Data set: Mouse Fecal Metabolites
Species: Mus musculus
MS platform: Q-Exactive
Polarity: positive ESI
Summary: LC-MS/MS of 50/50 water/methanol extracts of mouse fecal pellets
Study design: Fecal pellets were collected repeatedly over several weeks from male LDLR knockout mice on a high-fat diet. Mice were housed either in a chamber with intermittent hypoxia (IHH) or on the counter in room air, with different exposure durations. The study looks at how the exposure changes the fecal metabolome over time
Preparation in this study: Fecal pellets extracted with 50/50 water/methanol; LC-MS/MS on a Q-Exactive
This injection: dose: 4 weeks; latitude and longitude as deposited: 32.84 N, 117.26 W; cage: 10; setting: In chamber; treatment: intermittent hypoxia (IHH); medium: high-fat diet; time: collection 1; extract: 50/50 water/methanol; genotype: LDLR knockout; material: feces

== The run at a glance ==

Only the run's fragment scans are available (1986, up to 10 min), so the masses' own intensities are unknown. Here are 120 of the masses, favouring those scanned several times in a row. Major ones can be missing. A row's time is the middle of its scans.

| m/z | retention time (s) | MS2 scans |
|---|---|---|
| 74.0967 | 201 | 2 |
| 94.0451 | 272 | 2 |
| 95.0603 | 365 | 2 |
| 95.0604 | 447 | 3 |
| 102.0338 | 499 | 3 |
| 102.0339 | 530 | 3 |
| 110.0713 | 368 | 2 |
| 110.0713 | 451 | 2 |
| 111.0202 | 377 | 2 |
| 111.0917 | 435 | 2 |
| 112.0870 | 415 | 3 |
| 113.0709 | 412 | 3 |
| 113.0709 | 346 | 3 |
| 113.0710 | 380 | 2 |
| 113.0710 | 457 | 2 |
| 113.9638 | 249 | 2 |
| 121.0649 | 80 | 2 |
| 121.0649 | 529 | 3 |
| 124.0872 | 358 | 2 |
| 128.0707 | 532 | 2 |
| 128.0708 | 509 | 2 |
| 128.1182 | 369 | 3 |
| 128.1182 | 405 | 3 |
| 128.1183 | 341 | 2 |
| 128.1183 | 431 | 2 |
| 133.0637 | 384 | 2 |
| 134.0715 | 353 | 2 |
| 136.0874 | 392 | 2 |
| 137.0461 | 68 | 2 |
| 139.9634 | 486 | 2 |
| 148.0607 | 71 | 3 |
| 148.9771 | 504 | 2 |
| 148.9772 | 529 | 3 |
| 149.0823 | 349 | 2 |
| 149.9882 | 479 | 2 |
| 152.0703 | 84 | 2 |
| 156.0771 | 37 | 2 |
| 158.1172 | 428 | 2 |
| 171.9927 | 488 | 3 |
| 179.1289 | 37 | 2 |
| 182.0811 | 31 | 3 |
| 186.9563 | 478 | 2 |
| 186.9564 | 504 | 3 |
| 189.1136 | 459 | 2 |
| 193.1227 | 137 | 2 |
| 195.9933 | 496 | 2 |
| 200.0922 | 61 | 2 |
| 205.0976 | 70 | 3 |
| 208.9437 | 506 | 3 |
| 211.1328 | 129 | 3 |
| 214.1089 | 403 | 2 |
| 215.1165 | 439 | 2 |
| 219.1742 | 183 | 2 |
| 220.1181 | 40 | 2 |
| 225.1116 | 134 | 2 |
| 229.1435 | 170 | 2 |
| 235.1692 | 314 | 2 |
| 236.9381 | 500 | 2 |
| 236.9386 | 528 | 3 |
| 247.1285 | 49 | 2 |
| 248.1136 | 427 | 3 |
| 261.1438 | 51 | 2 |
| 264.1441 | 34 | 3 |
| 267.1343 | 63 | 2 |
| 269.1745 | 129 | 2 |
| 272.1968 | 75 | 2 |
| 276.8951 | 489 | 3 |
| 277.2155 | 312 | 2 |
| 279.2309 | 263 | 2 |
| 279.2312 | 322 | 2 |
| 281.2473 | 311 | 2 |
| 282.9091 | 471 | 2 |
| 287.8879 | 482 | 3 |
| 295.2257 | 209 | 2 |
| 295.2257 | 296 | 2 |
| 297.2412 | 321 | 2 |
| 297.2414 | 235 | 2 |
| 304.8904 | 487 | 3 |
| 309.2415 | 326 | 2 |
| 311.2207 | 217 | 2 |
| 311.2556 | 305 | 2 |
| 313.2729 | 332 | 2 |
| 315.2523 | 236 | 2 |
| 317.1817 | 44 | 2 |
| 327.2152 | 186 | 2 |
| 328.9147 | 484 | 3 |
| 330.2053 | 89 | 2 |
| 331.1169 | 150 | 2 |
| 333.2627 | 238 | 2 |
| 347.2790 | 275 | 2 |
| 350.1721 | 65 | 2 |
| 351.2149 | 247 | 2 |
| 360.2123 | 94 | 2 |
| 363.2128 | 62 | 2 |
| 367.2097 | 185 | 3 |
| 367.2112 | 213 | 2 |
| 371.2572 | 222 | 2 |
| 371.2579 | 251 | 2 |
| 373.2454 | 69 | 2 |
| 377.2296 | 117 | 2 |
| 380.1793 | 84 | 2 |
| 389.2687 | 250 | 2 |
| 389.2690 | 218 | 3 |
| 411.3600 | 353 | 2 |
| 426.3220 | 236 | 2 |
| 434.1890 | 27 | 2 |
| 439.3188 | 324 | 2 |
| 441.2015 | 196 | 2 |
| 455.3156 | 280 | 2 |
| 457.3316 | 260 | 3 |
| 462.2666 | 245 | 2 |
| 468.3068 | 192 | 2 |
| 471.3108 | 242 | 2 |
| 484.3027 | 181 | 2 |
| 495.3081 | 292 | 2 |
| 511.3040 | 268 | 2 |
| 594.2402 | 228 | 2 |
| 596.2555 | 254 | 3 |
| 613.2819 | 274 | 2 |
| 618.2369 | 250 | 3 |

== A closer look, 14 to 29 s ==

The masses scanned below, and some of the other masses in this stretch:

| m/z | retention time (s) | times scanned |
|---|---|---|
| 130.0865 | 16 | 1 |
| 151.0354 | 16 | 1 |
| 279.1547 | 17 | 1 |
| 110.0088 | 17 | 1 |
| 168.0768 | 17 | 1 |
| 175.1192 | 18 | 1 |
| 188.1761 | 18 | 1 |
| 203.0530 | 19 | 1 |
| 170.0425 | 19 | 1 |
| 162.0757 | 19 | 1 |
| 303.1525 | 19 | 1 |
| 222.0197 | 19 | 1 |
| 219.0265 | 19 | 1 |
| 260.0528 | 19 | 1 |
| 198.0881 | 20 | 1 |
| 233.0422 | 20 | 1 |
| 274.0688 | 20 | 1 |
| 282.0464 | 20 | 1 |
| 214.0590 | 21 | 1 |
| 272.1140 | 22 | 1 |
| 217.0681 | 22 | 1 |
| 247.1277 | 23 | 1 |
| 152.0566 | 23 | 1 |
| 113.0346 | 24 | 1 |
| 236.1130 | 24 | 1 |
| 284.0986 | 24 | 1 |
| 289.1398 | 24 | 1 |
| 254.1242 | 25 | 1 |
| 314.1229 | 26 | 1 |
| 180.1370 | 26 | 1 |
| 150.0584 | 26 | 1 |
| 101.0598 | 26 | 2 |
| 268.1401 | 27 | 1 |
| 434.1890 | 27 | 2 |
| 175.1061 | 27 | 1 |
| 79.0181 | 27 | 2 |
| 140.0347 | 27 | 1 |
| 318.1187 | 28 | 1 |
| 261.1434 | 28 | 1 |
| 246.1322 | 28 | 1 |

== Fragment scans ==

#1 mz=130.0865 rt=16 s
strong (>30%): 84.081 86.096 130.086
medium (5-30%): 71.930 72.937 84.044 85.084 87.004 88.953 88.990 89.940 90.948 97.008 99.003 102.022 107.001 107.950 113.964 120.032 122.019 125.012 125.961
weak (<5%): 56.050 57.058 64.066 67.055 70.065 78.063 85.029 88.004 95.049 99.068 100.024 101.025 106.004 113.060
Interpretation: Composition C6H12NO2+; not identified further. This scan alone may not settle the call.
Assigned peaks:
- 70.065 C4H8N+
- 84.044 C4H6NO+
- 84.081 C5H10N+
- 85.029 C4H5O2+
- 86.096 C5H12N+
- 130.086 precursor

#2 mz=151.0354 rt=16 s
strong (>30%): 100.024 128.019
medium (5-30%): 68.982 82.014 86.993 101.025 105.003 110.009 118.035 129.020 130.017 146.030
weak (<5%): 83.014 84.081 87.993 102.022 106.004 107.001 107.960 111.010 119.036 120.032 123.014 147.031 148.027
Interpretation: Probably not a sample metabolite as such: magnesium adduct ion, MgC5H7N2O2+.

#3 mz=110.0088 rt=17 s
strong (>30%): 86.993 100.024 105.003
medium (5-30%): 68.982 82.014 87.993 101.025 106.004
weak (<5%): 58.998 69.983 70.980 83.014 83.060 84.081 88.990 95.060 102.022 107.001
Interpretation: Probably not a sample metabolite as such: magnesium adduct ion, MgC3H4NO2+.

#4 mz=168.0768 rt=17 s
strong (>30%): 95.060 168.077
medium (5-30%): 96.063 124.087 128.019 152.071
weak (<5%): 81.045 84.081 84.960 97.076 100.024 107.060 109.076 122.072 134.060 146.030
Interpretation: Likely Spinacine, O=C(O)C1Cc2[nH]cnc2CN1 (C7H9N3O2, [M+H]+). Class: Carboxylic acids and derivatives.
Assigned peaks:
- 95.060 C5H7N2+
- 124.087 C6H10N3+
- 168.077 precursor
Chance of each structure for C7H9N3O2 [M+H]+:
- Spinacine, O=C(O)C1Cc2[nH]cnc2CN1, p=86%
- other, p=14%

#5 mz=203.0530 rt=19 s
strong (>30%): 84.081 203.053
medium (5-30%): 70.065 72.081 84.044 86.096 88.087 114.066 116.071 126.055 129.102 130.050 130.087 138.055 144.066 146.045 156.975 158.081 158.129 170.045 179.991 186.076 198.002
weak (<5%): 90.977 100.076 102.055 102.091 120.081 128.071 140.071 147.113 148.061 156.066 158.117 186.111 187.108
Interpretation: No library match. No confident formula. Fragments with one fitting formula: 130.050 C5H8NO3+, 84.044 C4H6NO+. Commonly read as 84.044 (glutamate or glutamine fragment), though other structures fit.

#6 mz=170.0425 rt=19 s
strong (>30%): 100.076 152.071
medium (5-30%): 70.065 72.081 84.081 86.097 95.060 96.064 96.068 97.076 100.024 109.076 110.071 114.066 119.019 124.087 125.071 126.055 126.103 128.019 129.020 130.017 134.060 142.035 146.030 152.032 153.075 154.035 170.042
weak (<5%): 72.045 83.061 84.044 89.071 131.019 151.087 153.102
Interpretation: Composition C5H9NNaO4+; not identified further. Much of the strong signal is not assigned to this ion.

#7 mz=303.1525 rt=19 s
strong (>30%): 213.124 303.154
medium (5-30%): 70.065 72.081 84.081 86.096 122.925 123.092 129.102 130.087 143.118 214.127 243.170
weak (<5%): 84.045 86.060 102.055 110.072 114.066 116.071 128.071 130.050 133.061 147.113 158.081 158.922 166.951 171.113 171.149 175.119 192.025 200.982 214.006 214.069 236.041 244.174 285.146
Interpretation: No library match. Tentative formulas, best first: C13H23N2O6+, score 0.32. Fragments with one fitting formula: 123.092 C7H11N2+, 116.071 C5H10NO2+, 86.096 C5H12N+, 84.081 C5H10N+, 72.081 C4H10N+, 70.065 C4H8N+. Commonly read as 84.081 (lysine or pipecolate immonium), 70.065 (proline immonium), though other structures fit.

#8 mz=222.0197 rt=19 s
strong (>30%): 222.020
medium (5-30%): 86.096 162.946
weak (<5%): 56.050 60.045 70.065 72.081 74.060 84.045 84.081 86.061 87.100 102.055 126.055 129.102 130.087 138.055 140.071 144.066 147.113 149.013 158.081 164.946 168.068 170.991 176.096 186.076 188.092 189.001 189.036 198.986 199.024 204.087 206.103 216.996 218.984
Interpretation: Ion formula probably C5H13KNO4S+.
Assigned peaks:
- 56.050 C3H6N+
- 60.045 C2H6NO+
- 70.065 C4H8N+
- 72.081 C4H10N+
- 74.060 C3H8NO+
- 84.045 C4H6NO+
- 84.081 C5H10N+
- 86.061 C4H8NO+
- 86.096 C5H12N+
- 102.055 C4H8NO2+
- 162.946 C2H4KO4S+
- 222.020 precursor
Chance of each structure for C5H13NO4S [M+K]+:
- choline sulfate, C[N+](C)(C)CCOS(=O)(=O)[O-], p=47%
- other, p=53%

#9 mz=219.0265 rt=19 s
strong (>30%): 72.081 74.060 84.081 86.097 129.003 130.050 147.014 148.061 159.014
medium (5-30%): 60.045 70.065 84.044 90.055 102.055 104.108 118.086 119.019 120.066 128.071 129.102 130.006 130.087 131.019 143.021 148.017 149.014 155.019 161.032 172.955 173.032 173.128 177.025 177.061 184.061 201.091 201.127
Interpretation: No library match. No confident formula. Fragments with one fitting formula: 130.050 C5H8NO3+, 102.055 C4H8NO2+, 90.055 C3H8NO2+, 84.044 C4H6NO+, 74.060 C3H8NO+, 70.065 C4H8N+, 60.045 C2H6NO+. Commonly read as 84.044 (glutamate or glutamine fragment), though other structures fit.

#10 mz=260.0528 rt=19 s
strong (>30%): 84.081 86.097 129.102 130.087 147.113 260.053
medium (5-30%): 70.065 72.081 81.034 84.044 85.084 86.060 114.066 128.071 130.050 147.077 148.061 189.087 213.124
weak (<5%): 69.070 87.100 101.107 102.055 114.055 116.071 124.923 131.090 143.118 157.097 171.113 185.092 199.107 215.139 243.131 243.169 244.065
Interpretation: Ion formula probably C8H15KNO6+. This ion alone may not settle the call.
Assigned peaks:
- 70.065 C4H8N+
- 72.081 C4H10N+
- 81.034 C5H5O+
- 84.044 C4H6NO+
- 84.081 C5H10N+
- 86.060 C4H8NO+
- 86.097 C5H12N+
- 102.055 C4H8NO2+
- 114.055 C5H8NO2+
- 128.071 C6H10NO2+
- 130.050 C5H8NO3+
- 130.087 C6H12NO2+
- 148.061 C5H10NO4+
- 260.053 precursor

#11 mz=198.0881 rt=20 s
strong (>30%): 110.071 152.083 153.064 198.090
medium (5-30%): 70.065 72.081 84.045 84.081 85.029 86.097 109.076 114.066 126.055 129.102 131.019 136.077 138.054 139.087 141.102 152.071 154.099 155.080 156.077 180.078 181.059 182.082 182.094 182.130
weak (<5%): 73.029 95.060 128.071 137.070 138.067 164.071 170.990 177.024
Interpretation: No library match. No confident formula. Precursor loses H2O to 180.078, C2H2O to 156.077, CO2 to 154.099, CH2O2 to 152.083. Fragments with one fitting formula: 136.077 C8H10NO+, 109.076 C6H9N2+, 95.060 C5H7N2+, 86.097 C5H12N+, 85.029 C4H5O2+, 84.081 C5H10N+, 84.045 C4H6NO+, 73.029 C3H5O2+, 72.081 C4H10N+, 70.065 C4H8N+. Commonly read as 136.077 (tyrosine immonium), 86.097 (leucine or isoleucine immonium), 84.081 (lysine or pipecolate immonium), though other structures fit.

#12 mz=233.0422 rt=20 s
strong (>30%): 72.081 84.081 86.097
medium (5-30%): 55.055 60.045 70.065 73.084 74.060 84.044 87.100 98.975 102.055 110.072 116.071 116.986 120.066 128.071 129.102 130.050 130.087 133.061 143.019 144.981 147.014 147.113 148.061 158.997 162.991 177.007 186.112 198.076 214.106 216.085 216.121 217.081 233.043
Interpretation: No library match. No confident formula. Fragments with one fitting formula: 130.050 C5H8NO3+, 116.071 C5H10NO2+, 102.055 C4H8NO2+, 84.081 C5H10N+, 84.044 C4H6NO+, 74.060 C3H8NO+, 72.081 C4H10N+, 70.065 C4H8N+, 60.045 C2H6NO+, 55.055 C4H7+. Commonly read as 84.081 (lysine or pipecolate immonium), 70.065 (proline immonium), though other structures fit.

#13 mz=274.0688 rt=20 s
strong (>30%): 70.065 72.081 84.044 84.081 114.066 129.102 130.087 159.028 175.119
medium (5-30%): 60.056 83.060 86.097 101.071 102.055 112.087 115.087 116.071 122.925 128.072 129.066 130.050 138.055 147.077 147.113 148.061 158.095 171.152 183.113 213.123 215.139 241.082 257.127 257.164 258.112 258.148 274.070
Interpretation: Ion formula probably C9H17KNO6+. This ion alone may not settle the call.
Assigned peaks:
- 70.065 C4H8N+
- 72.081 C4H10N+
- 84.044 C4H6NO+
- 84.081 C5H10N+
- 86.097 C5H12N+
- 102.055 C4H8NO2+
- 116.071 C5H10NO2+
- 130.050 C5H8NO3+
- 130.087 C6H12NO2+
- 138.055 C7H8NO2+
- 148.061 C5H10NO4+
- 159.028 C6H7O5+
- 274.070 precursor

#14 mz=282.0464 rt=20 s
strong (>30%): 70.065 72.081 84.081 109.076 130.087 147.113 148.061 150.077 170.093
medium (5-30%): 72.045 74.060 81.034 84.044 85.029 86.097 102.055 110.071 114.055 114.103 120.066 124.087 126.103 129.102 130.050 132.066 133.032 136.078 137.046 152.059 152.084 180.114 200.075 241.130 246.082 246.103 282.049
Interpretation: Ion formula probably C7H14KN3NaO5+. This ion alone may not settle the call.
Assigned peaks:
- 70.065 C4H8N+
- 72.045 C3H6NO+
- 72.081 C4H10N+
- 74.060 C3H8NO+
- 81.034 C5H5O+
- 84.044 C4H6NO+
- 84.081 C5H10N+
- 85.029 C4H5O2+
- 86.097 C5H12N+
- 102.055 C4H8NO2+
- 109.076 C6H9N2+
- 110.071 C5H8N3+
- 114.055 C5H8NO2+
- 114.103 C5H12N3+
- 120.066 C4H10NO3+
- 124.087 C6H10N3+
- 129.102 C6H13N2O+
- 130.050 C5H8NO3+
- 130.087 C6H12NO2+
- 132.066 C5H10NO3+
- 148.061 C5H10NO4+
- 150.077 C5H12NO4+
- 152.059 C5H11KN3+
- 282.049 precursor

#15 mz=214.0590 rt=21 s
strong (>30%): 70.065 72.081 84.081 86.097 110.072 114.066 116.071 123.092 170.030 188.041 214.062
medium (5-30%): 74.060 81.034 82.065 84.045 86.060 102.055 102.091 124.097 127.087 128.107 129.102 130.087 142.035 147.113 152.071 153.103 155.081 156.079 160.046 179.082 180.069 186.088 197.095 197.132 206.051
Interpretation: Likely Citrulline, NC(=O)NCCCC(N)C(=O)O (C6H13N3O3, [M+K]+). Class: Carboxylic acids and derivatives. This scan alone may not settle the call.
Assigned peaks:
- 70.065 C4H8N+
- 72.081 C4H10N+
- 74.060 C3H8NO+
- 81.034 C5H5O+
- 82.065 C5H8N+
- 84.045 C4H6NO+
- 84.081 C5H10N+
- 86.060 C4H8NO+
- 86.097 C5H12N+
- 102.055 C4H8NO2+
- 102.091 C5H12NO+
- 110.072 C5H8N3+
- 114.066 C4H8N3O+
- 116.071 C5H10NO2+
- 127.087 C6H11N2O+
- 129.102 C6H13N2O+
- 130.087 C6H12NO2+
Chance of each structure for C6H13N3O3 [M+K]+:
- Citrulline, NC(=O)NCCCC(N)C(=O)O, p=79%
- other, p=21%

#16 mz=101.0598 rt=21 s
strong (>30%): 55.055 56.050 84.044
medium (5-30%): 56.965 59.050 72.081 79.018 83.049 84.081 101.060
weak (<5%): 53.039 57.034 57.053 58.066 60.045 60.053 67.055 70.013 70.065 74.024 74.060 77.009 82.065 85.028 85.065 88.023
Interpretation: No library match. No confident formula. Precursor loses H2O to 83.049, C2H2O to 59.050, CH2O2 to 55.055. Fragments with one fitting formula: 59.050 C3H7O+, 56.050 C3H6N+, 55.055 C4H7+.

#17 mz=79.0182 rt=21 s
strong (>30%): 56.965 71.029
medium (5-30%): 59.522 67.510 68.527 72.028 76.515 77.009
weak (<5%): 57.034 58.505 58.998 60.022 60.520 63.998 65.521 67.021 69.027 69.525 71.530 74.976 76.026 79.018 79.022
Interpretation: Ion formula probably C5H3O+. May be an in-source fragment. Much of the strong signal is not assigned to this ion.

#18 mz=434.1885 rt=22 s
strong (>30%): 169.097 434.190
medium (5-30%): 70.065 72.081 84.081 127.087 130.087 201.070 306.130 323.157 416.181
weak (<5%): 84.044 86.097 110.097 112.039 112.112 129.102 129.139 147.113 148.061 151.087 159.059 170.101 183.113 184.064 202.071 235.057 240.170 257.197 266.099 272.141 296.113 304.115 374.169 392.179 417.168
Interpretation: Ion C17H32N5O4S2+, likely [M+H]+ of C17H31N5O4S2; structure open. Class: Carboxylic acids and derivatives.
Assigned peaks:
- 70.065 C4H8N+
- 72.081 C4H10N+
- 84.044 C4H6NO+
- 84.081 C5H10N+
- 86.097 C5H12N+
- 110.097 C7H12N+
- 112.039 C5H6NO2+
- 112.112 C7H14N+
- 127.087 C6H11N2O+
- 129.102 C6H13N2O+
- 129.139 C7H17N2+
- 130.087 C6H12NO2+
- 147.113 C6H15N2O2+
- 151.087 C8H11N2O+
- 159.059 C6H11N2OS+
- 169.097 C8H13N2O2+
- 183.113 C9H15N2O2+
- 184.064 C5H14NO4S+
- 240.170 C12H22N3O2+
- 257.197 C12H25N4O2+
- 266.099 C9H20N3O2S2+
- 296.113 C15H22NOS2+
- 304.115 C12H22N3O2S2+
- 306.130 C12H24N3O2S2+
- 323.157 C12H27N4O2S2+
- 374.169 C15H28N5O2S2+
- 392.179 C15H30N5O3S2+
- 416.181 C17H30N5O3S2+
- 434.190 precursor

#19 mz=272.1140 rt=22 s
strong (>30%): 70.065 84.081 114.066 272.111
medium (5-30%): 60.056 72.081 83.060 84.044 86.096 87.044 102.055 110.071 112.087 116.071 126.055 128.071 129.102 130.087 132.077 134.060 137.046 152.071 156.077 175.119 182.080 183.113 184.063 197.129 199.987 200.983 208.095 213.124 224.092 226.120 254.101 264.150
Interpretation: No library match. Tentative formulas, best first: C13H14N5O2+, score 0.67. Top candidate: [M+H]+ of C13H13N5O2. If C13H14N5O2+: assigned product ions: 224.092 C12H10N5+, 156.077 C6H10N3O2+, 152.071 C8H10NO2+, 137.046 C5H5N4O+, 134.060 C8H8NO+, 128.071 C6H10NO2+, 126.055 C6H8NO2+, 114.066 C4H8N3O+, 112.087 C5H10N3+, 110.071 C5H8N3+, 102.055 C4H8NO2+, 87.044 C4H7O2+, 84.081 C5H10N+, 84.044 C4H6NO+, 83.060 C4H7N2+, 70.065 C4H8N+.

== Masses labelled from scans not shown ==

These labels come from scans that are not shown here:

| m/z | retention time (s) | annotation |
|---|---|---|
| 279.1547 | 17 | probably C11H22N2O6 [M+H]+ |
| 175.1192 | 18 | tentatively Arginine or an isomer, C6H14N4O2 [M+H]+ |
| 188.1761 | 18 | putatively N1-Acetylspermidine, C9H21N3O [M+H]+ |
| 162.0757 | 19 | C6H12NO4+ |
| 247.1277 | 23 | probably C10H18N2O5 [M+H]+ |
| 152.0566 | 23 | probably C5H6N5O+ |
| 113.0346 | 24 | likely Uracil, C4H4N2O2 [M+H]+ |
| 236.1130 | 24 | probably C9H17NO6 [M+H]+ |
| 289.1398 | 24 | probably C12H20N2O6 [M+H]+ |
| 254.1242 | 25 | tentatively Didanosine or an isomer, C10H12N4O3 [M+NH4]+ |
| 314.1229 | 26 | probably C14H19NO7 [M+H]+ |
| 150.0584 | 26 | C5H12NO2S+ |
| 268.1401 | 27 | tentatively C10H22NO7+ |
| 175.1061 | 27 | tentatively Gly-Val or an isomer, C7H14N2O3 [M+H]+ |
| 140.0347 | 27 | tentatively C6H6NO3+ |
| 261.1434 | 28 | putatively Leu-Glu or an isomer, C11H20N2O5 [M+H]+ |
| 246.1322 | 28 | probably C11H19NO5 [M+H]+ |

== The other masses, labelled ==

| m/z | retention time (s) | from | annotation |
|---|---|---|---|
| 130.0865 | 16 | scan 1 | probably C6H12NO2+ |
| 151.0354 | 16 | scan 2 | probably a magnesium adduct ion |
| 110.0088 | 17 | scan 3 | probably a magnesium adduct ion |
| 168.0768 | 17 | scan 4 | likely Spinacine, C7H9N3O2 [M+H]+ |
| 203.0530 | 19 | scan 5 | not assigned |
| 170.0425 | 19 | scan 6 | probably C5H9NNaO4+ (the spectrum may be mixed) |
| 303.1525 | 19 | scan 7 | not assigned |
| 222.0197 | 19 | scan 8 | tentatively C5H13KNO4S+ |
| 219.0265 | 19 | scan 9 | not assigned |
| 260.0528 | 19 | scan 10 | tentatively C8H15KNO6+ |
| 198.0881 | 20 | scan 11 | not assigned |
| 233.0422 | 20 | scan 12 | not assigned |
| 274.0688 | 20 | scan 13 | tentatively C9H17KNO6+ |
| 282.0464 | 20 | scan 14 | tentatively C7H14KN3NaO5+ |
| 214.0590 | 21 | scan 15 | likely Citrulline, C6H13N3O3 [M+K]+ |
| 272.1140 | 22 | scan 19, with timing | probably [M+H-NH3]+ of the molecule that gives 289.1398 (C12H20N2O6) |
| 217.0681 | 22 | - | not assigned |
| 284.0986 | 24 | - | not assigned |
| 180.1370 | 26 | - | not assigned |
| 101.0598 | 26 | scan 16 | not assigned |
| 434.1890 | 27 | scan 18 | probably C17H31N5O4S2 [M+H]+ |
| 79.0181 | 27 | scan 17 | tentatively C5H3O+ (the spectrum may be mixed) |
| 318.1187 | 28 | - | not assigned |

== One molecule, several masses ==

- At 24 s, 2 masses probably come from one molecule, C12H20N2O6: 289.1398 [M+H]+ and 272.1140 [M+H-NH3]+.